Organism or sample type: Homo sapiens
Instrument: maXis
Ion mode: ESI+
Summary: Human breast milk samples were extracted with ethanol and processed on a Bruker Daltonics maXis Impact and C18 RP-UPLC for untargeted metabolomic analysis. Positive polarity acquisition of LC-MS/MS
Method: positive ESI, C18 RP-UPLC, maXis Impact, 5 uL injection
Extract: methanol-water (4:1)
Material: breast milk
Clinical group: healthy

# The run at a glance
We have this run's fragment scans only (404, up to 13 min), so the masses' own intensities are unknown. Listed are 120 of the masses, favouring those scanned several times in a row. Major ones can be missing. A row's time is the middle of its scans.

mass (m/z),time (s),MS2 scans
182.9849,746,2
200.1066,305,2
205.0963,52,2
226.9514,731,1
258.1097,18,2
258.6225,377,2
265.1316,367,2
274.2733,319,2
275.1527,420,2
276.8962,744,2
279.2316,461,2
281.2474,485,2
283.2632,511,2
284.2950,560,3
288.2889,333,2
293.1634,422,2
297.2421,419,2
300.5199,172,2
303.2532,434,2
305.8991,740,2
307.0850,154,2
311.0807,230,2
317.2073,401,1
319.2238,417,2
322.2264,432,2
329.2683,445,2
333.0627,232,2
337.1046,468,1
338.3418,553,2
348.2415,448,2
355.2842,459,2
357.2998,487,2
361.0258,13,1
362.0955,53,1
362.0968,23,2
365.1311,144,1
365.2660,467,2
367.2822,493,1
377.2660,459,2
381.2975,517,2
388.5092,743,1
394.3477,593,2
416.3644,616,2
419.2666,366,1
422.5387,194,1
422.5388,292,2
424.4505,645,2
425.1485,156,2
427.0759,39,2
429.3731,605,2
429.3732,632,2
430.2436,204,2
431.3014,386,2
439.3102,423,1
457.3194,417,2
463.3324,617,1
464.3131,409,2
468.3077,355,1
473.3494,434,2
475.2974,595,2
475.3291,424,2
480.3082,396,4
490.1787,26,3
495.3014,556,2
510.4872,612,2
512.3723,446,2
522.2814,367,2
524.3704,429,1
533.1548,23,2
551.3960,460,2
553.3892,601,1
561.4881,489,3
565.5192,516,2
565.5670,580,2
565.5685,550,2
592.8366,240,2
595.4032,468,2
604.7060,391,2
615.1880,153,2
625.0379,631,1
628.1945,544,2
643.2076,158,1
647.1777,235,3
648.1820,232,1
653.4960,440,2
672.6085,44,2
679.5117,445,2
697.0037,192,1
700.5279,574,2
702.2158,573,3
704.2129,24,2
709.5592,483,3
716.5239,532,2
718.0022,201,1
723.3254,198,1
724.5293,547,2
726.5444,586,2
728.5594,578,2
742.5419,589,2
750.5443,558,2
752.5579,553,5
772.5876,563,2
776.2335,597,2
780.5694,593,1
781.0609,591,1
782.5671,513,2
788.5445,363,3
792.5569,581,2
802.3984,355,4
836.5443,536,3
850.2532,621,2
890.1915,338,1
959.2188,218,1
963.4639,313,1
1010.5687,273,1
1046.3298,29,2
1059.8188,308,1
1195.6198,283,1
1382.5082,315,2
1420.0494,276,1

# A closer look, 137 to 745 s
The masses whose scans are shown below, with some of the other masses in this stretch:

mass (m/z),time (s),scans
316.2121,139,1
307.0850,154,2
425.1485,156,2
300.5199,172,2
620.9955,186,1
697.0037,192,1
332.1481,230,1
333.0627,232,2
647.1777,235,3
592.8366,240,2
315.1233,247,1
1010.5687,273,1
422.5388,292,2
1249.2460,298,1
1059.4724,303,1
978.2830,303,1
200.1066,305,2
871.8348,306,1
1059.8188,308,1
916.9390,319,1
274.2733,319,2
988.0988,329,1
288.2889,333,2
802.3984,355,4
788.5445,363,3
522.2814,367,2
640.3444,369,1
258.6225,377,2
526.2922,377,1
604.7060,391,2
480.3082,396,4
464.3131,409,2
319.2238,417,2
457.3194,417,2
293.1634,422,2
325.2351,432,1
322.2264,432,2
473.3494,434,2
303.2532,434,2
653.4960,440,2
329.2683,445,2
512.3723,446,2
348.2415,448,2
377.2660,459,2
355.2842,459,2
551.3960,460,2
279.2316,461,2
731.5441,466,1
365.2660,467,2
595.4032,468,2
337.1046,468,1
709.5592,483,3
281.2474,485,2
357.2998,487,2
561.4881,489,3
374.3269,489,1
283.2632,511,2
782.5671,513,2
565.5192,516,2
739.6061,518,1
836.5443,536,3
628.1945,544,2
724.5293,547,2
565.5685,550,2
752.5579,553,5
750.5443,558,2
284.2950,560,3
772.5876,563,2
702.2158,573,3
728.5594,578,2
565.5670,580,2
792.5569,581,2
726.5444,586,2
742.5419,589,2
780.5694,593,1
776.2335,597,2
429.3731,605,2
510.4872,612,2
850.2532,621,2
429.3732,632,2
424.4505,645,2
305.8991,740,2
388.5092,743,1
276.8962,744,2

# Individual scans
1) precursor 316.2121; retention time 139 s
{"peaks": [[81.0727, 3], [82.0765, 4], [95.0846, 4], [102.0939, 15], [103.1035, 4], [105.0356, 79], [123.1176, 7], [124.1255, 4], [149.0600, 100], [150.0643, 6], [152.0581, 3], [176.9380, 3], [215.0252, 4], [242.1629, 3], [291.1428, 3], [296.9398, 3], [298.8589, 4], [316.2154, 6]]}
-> Ion formula probably C16H30NO5+. This scan alone may not settle the call.
Annotated peaks:
  123.1176 C9H15+
  149.0600 C9H9O2+
  316.2154 C16H30NO5+ precursor

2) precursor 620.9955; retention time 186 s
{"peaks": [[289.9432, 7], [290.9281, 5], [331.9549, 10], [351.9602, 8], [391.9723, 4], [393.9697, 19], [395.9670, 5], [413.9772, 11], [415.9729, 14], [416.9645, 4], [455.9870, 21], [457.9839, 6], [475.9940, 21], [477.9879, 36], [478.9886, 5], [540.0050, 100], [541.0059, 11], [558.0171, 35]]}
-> Reads as inorganic or metal-containing ion.

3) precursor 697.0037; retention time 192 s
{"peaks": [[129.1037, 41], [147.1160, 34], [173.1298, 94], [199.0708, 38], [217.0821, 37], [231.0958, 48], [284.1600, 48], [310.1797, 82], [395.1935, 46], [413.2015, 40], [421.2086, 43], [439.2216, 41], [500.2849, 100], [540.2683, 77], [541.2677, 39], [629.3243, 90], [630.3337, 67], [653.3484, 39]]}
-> Not annotated.

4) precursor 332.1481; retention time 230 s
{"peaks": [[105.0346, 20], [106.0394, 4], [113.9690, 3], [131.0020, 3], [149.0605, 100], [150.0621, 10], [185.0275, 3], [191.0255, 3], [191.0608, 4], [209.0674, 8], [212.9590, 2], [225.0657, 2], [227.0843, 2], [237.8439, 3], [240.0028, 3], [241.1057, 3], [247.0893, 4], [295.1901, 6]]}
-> Tentatively Diethylene glycol dibenzoate, O=C(OCCOCCOC(=O)c1ccccc1)c1ccccc1 or a related isomer (C18H18O5, [M+NH4]+).
Ranked candidates for C18H18O5 [M+NH4]+:
  Diethylene glycol dibenzoate, O=C(OCCOCCOC(=O)c1ccccc1)c1ccccc1 (0.27)
  not listed (0.73)
Annotated peaks:
  105.0346 C7H5O+
  149.0605 C9H9O2+

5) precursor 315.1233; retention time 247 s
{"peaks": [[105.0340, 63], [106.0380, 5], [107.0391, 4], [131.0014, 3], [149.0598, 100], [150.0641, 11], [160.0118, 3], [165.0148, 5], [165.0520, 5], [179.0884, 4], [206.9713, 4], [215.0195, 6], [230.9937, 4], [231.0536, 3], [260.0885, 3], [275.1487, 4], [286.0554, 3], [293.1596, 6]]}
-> Likely Diethylene glycol dibenzoate, O=C(OCCOCCOC(=O)c1ccccc1)c1ccccc1 or a close isomer (C18H18O5, [M+H]+).
Ranked candidates for C18H18O5 [M+H]+:
  Diethylene glycol dibenzoate, O=C(OCCOCCOC(=O)c1ccccc1)c1ccccc1 (0.44)
  not listed (0.56)
Annotated peaks:
  105.0340 C7H5O+
  149.0598 C9H9O2+

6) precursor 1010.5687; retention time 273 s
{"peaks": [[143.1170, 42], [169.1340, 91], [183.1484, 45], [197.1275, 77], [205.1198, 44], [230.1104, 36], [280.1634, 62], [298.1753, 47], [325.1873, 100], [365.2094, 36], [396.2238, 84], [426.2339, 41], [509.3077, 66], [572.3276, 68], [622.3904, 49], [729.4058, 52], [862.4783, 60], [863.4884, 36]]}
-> Fragments with one fitting formula: 169.1340 C9H17N2O+.

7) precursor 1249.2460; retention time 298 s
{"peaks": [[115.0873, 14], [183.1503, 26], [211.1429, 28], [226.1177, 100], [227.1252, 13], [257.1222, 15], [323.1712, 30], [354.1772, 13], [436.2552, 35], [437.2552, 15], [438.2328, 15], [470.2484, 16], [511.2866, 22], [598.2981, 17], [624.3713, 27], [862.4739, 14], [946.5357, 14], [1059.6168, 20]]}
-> Fragments with one fitting formula: 115.0873 C5H11N2O+.

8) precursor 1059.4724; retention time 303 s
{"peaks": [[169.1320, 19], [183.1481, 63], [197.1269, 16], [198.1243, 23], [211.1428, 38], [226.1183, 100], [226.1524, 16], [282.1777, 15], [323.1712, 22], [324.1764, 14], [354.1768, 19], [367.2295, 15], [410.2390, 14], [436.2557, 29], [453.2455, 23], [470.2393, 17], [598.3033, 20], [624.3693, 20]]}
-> No annotation.

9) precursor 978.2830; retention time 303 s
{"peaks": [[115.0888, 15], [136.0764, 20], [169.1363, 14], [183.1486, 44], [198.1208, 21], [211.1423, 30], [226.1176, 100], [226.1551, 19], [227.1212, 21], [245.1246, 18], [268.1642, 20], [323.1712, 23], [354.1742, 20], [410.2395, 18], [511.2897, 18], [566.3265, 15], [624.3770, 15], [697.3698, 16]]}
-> Fragments with one fitting formula: 136.0764 C8H10NO+. Often a marker: 136.0764 (tyrosine immonium); isomers are possible.

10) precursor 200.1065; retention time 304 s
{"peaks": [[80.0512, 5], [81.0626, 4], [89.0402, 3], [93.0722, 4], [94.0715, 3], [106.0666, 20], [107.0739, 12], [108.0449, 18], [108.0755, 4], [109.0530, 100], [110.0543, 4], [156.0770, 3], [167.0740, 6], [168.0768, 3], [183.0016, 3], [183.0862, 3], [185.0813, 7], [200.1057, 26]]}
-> Ion C13H14NO+, likely [M+H]+ of C13H13NO; structure open. Likely class: Benzene and substituted derivatives. This scan alone may not settle the call.
Annotated peaks:
  107.0739 C7H9N+•
  108.0449 C6H6NO+ loss of C7H8
  109.0530 C6H7NO+•
  200.1057 C13H14NO+ precursor

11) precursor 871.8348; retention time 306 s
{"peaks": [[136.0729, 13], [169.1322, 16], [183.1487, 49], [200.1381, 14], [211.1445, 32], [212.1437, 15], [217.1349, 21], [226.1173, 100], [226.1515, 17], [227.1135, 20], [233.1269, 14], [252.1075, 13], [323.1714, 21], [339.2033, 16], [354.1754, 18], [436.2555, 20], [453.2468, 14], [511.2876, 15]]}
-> Unassigned.

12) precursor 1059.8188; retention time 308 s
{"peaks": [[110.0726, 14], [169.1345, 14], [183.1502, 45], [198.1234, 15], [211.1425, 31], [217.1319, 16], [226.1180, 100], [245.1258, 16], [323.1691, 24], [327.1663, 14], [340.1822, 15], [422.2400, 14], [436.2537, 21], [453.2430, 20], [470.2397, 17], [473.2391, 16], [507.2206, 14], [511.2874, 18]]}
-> Fragments with one fitting formula: 169.1345 C9H17N2O+.

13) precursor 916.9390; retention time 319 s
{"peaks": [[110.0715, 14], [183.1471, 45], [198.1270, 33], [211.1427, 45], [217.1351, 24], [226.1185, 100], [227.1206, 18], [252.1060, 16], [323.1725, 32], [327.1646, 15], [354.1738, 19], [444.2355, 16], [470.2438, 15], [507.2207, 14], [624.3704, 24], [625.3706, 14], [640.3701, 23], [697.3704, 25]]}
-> Fragments with one fitting formula: 110.0715 C5H8N3+.

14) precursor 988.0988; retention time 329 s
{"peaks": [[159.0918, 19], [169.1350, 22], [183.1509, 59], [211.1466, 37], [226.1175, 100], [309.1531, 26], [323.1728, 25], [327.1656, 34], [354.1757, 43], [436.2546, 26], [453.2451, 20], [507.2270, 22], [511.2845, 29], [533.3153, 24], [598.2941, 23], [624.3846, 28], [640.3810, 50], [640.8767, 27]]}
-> Fragments with one fitting formula: 159.0918 C10H11N2+. Often a marker: 159.0918 (tryptophan immonium); isomers are possible.

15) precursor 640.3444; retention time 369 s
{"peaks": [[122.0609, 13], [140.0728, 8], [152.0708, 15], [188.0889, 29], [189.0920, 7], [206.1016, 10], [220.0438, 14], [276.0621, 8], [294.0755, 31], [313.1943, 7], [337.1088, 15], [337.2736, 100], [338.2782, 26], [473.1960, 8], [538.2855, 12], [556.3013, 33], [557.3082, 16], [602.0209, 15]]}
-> Ion C29H55NO12P+, likely [M+H]+ of C29H54NO12P; structure open.

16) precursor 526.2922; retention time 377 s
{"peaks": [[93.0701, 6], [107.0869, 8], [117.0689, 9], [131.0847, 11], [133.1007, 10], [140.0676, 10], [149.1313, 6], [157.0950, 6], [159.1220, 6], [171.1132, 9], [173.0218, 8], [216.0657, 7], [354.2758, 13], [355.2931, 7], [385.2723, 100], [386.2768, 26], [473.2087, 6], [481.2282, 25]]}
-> Composition C27H45NO7P+; not identified further.

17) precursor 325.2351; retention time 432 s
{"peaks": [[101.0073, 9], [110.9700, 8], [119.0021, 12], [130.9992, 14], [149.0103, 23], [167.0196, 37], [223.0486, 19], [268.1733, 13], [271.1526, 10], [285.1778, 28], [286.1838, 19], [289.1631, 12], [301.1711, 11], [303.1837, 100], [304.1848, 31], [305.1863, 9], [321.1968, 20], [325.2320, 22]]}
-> Composition C17H34NaO4+; not identified further. Another ion of the same compound would help confirm this. Much of the strong signal is not assigned to this ion.

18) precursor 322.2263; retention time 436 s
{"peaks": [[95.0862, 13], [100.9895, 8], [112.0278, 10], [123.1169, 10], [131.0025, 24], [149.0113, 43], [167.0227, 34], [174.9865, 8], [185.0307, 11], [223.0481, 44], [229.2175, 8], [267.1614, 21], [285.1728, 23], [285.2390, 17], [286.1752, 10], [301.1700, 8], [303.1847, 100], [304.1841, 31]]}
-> Fragments with one fitting formula: 123.1169 C9H15+, 95.0862 C7H11+.

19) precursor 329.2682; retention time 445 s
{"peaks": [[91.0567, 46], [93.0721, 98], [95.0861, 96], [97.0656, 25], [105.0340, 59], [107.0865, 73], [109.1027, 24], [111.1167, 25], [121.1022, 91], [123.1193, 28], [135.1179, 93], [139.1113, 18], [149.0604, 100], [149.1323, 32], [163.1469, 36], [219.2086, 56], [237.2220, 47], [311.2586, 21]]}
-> Composition C19H37O4+; not identified further. Likely class: Glycerolipids.
Annotated peaks:
  95.0861 C7H11+
  97.0656 C6H9O+
  105.0340 C7H5O+
  107.0865 C8H11+
  111.1167 C8H15+
  121.1022 C9H13+
  135.1179 C10H15+
  149.1323 C11H17+
  237.2220 C16H29O+ loss of C3H8O3
  311.2586 C19H35O3+ loss of H2O

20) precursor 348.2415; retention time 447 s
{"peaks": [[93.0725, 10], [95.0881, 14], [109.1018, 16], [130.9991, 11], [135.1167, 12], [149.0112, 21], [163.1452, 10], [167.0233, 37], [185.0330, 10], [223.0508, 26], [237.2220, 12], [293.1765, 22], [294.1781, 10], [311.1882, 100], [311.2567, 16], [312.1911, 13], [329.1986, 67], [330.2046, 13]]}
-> Fragments with one fitting formula: 163.1452 C7H19N2O2+, 135.1167 C10H15+, 109.1018 C8H13+.

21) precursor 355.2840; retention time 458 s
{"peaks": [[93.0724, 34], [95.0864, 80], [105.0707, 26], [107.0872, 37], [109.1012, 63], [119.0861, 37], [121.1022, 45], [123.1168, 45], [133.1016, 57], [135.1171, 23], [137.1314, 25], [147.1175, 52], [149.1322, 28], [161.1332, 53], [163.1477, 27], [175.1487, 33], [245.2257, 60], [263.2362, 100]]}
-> Composition C21H39O4+; not identified further.
Annotated peaks:
  95.0864 C7H11+
  105.0707 C8H9+
  109.1012 C8H13+
  119.0861 C9H11+
  121.1022 C9H13+
  123.1168 C9H15+
  133.1016 C10H13+
  135.1171 C10H15+
  147.1175 C11H15+
  149.1322 C11H17+
  161.1332 C12H17+
  175.1487 C13H19+

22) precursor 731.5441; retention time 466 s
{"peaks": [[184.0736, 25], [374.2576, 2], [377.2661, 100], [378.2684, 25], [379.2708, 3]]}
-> Composition C42H76NaO8+; not identified further.

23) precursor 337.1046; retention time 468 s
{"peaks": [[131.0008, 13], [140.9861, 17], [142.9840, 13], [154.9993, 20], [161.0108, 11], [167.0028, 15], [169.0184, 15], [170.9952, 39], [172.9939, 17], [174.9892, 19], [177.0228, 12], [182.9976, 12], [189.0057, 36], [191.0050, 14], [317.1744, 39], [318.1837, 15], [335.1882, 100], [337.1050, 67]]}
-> Ion formula probably C18H18NaO5+. Another ion of the same compound would help confirm this. Much of the strong signal is not assigned to this ion.

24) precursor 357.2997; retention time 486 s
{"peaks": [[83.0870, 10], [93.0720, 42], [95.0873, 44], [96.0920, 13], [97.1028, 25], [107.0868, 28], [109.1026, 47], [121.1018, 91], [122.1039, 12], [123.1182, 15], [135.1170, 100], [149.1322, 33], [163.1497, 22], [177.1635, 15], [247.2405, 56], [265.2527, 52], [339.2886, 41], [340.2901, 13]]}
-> Ion C21H41O4+, likely [M+H]+ of C21H40O4; structure open. This scan alone may not settle the call.
Annotated peaks:
  107.0868 C8H11+
  121.1018 C9H13+
  123.1182 C9H15+
  135.1170 C10H15+
  149.1322 C11H17+
  163.1497 C12H19+
  177.1635 C13H21+
  265.2527 C18H33O+ loss of C3H8O3

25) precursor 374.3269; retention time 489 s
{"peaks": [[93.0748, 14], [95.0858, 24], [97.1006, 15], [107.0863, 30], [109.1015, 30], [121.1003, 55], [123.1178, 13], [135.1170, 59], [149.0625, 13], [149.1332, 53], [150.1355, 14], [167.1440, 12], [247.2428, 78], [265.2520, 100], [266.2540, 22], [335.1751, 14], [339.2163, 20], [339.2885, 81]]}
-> Appears at about the same time as scan 24, and together they fit one molecule, C21H40O4, as [M+H]+ there and [M+NH4]+ here. So this ion is probably C21H44NO4+.

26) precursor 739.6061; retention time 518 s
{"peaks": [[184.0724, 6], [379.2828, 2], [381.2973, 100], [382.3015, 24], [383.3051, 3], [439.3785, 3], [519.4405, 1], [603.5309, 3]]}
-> Composition C42H84NaO8+; not identified further.

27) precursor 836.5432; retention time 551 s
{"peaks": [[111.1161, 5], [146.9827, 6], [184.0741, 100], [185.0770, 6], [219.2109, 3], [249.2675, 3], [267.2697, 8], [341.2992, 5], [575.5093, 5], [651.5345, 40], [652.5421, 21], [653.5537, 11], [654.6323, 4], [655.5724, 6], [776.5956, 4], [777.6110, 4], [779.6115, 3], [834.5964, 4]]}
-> Ion C46H79NO10P+, likely [M+H]+ of C46H78NO10P; structure open. Likely class: Glycerophospholipids.
Annotated peaks:
  184.0741 C5H15NO4P+
  267.2697 C18H35O+
  653.5537 C43H73O4+

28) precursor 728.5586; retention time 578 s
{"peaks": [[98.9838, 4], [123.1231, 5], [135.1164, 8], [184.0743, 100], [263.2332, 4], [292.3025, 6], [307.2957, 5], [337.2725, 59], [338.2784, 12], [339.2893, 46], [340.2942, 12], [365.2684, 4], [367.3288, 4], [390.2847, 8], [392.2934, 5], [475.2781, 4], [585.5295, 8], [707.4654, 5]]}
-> Composition C41H79NO7P+; not identified further. Likely class: Glycerophospholipids. This scan alone may not settle the call.
Annotated peaks:
  135.1164 C10H15+
  184.0743 C5H15NO4P+
  339.2893 C21H39O3+
  392.2934 C20H43NO4P+

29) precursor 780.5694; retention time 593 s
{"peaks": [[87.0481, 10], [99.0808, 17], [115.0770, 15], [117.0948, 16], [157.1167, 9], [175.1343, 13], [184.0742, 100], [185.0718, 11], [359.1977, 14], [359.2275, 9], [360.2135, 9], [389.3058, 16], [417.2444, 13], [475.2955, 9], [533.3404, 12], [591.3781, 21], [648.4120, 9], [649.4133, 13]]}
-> Ion formula probably C43H84KNO6P+. Another ion of the same compound would help confirm this.
Annotated peaks:
  99.0808 C6H11O+
  175.1343 C9H19O3+
  389.3058 C25H41O3+
  475.2955 C23H49KO5P+
  533.3404 C26H55KO6P+

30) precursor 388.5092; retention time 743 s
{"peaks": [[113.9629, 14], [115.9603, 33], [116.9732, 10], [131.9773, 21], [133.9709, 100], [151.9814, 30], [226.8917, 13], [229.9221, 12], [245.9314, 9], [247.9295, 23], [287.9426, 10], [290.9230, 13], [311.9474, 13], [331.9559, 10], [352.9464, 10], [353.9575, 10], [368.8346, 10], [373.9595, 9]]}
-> Reads as inorganic or metal-containing ion.

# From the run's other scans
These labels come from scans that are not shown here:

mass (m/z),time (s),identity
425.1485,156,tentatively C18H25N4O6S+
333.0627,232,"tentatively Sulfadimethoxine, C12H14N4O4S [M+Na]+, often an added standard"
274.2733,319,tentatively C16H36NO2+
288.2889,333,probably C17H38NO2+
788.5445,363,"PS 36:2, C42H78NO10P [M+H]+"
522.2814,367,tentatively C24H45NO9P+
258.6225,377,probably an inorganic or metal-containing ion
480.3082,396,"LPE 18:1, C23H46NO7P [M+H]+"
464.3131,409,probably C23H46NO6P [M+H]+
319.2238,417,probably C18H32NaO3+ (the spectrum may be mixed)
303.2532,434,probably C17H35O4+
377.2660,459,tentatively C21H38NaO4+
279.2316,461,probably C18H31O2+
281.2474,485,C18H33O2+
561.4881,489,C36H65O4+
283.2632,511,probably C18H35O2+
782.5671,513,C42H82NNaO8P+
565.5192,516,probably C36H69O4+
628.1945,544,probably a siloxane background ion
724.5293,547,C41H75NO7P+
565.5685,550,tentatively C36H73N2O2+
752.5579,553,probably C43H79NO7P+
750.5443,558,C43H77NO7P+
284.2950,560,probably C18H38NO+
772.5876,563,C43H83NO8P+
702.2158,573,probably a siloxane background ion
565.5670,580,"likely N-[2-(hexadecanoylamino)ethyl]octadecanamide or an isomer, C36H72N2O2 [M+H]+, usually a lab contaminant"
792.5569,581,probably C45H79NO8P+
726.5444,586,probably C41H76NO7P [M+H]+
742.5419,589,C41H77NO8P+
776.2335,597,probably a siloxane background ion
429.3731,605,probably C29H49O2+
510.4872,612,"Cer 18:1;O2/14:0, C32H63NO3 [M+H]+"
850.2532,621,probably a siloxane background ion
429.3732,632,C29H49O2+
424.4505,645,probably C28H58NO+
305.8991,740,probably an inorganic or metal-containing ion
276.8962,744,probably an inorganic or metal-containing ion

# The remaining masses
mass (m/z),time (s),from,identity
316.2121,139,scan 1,tentatively C16H30NO5+
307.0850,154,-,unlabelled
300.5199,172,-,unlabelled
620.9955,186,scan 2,probably an inorganic or metal-containing ion
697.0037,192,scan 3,unlabelled
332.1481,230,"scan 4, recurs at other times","tentatively Diethylene glycol dibenzoate or an isomer, C18H18O5 [M+NH4]+, usually a lab contaminant (perhaps background, or a peak's tail)"
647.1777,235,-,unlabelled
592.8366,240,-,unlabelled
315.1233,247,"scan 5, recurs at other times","likely Diethylene glycol dibenzoate or an isomer, C18H18O5 [M+H]+, usually a lab contaminant (perhaps background, or a peak's tail)"
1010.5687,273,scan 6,unlabelled
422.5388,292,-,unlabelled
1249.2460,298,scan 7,unlabelled
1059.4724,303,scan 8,unlabelled
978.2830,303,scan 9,unlabelled
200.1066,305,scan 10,probably C13H13NO [M+H]+
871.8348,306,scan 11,unlabelled
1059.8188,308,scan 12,unlabelled
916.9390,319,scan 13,unlabelled
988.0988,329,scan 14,unlabelled
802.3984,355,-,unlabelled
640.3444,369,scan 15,probably C29H54NO12P [M+H]+
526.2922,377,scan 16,probably C27H45NO7P+
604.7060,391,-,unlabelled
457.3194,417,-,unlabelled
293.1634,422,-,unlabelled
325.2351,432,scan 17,probably C17H34NaO4+ (the spectrum may be mixed)
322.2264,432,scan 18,unlabelled
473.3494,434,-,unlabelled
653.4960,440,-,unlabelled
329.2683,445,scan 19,C19H37O4+
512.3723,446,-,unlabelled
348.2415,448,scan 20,unlabelled
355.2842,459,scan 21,C21H39O4+
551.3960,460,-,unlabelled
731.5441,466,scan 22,probably C42H76NaO8+
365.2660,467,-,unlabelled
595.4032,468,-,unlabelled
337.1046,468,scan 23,tentatively C18H18NaO5+ (the spectrum may be mixed)
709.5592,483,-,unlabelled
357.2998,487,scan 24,probably C21H40O4 [M+H]+
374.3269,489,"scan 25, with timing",probably [M+NH4]+ of the molecule that gives 357.2998 (C21H40O4)
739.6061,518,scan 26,probably C42H84NaO8+
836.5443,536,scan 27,probably C46H78NO10P [M+H]+
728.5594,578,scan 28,probably C41H79NO7P+
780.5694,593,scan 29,tentatively C43H84KNO6P+
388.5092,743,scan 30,probably an inorganic or metal-containing ion

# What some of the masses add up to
- At 487 s, 2 masses probably come from one molecule, C21H40O4: 357.2998 [M+H]+ and 374.3269 [M+NH4]+.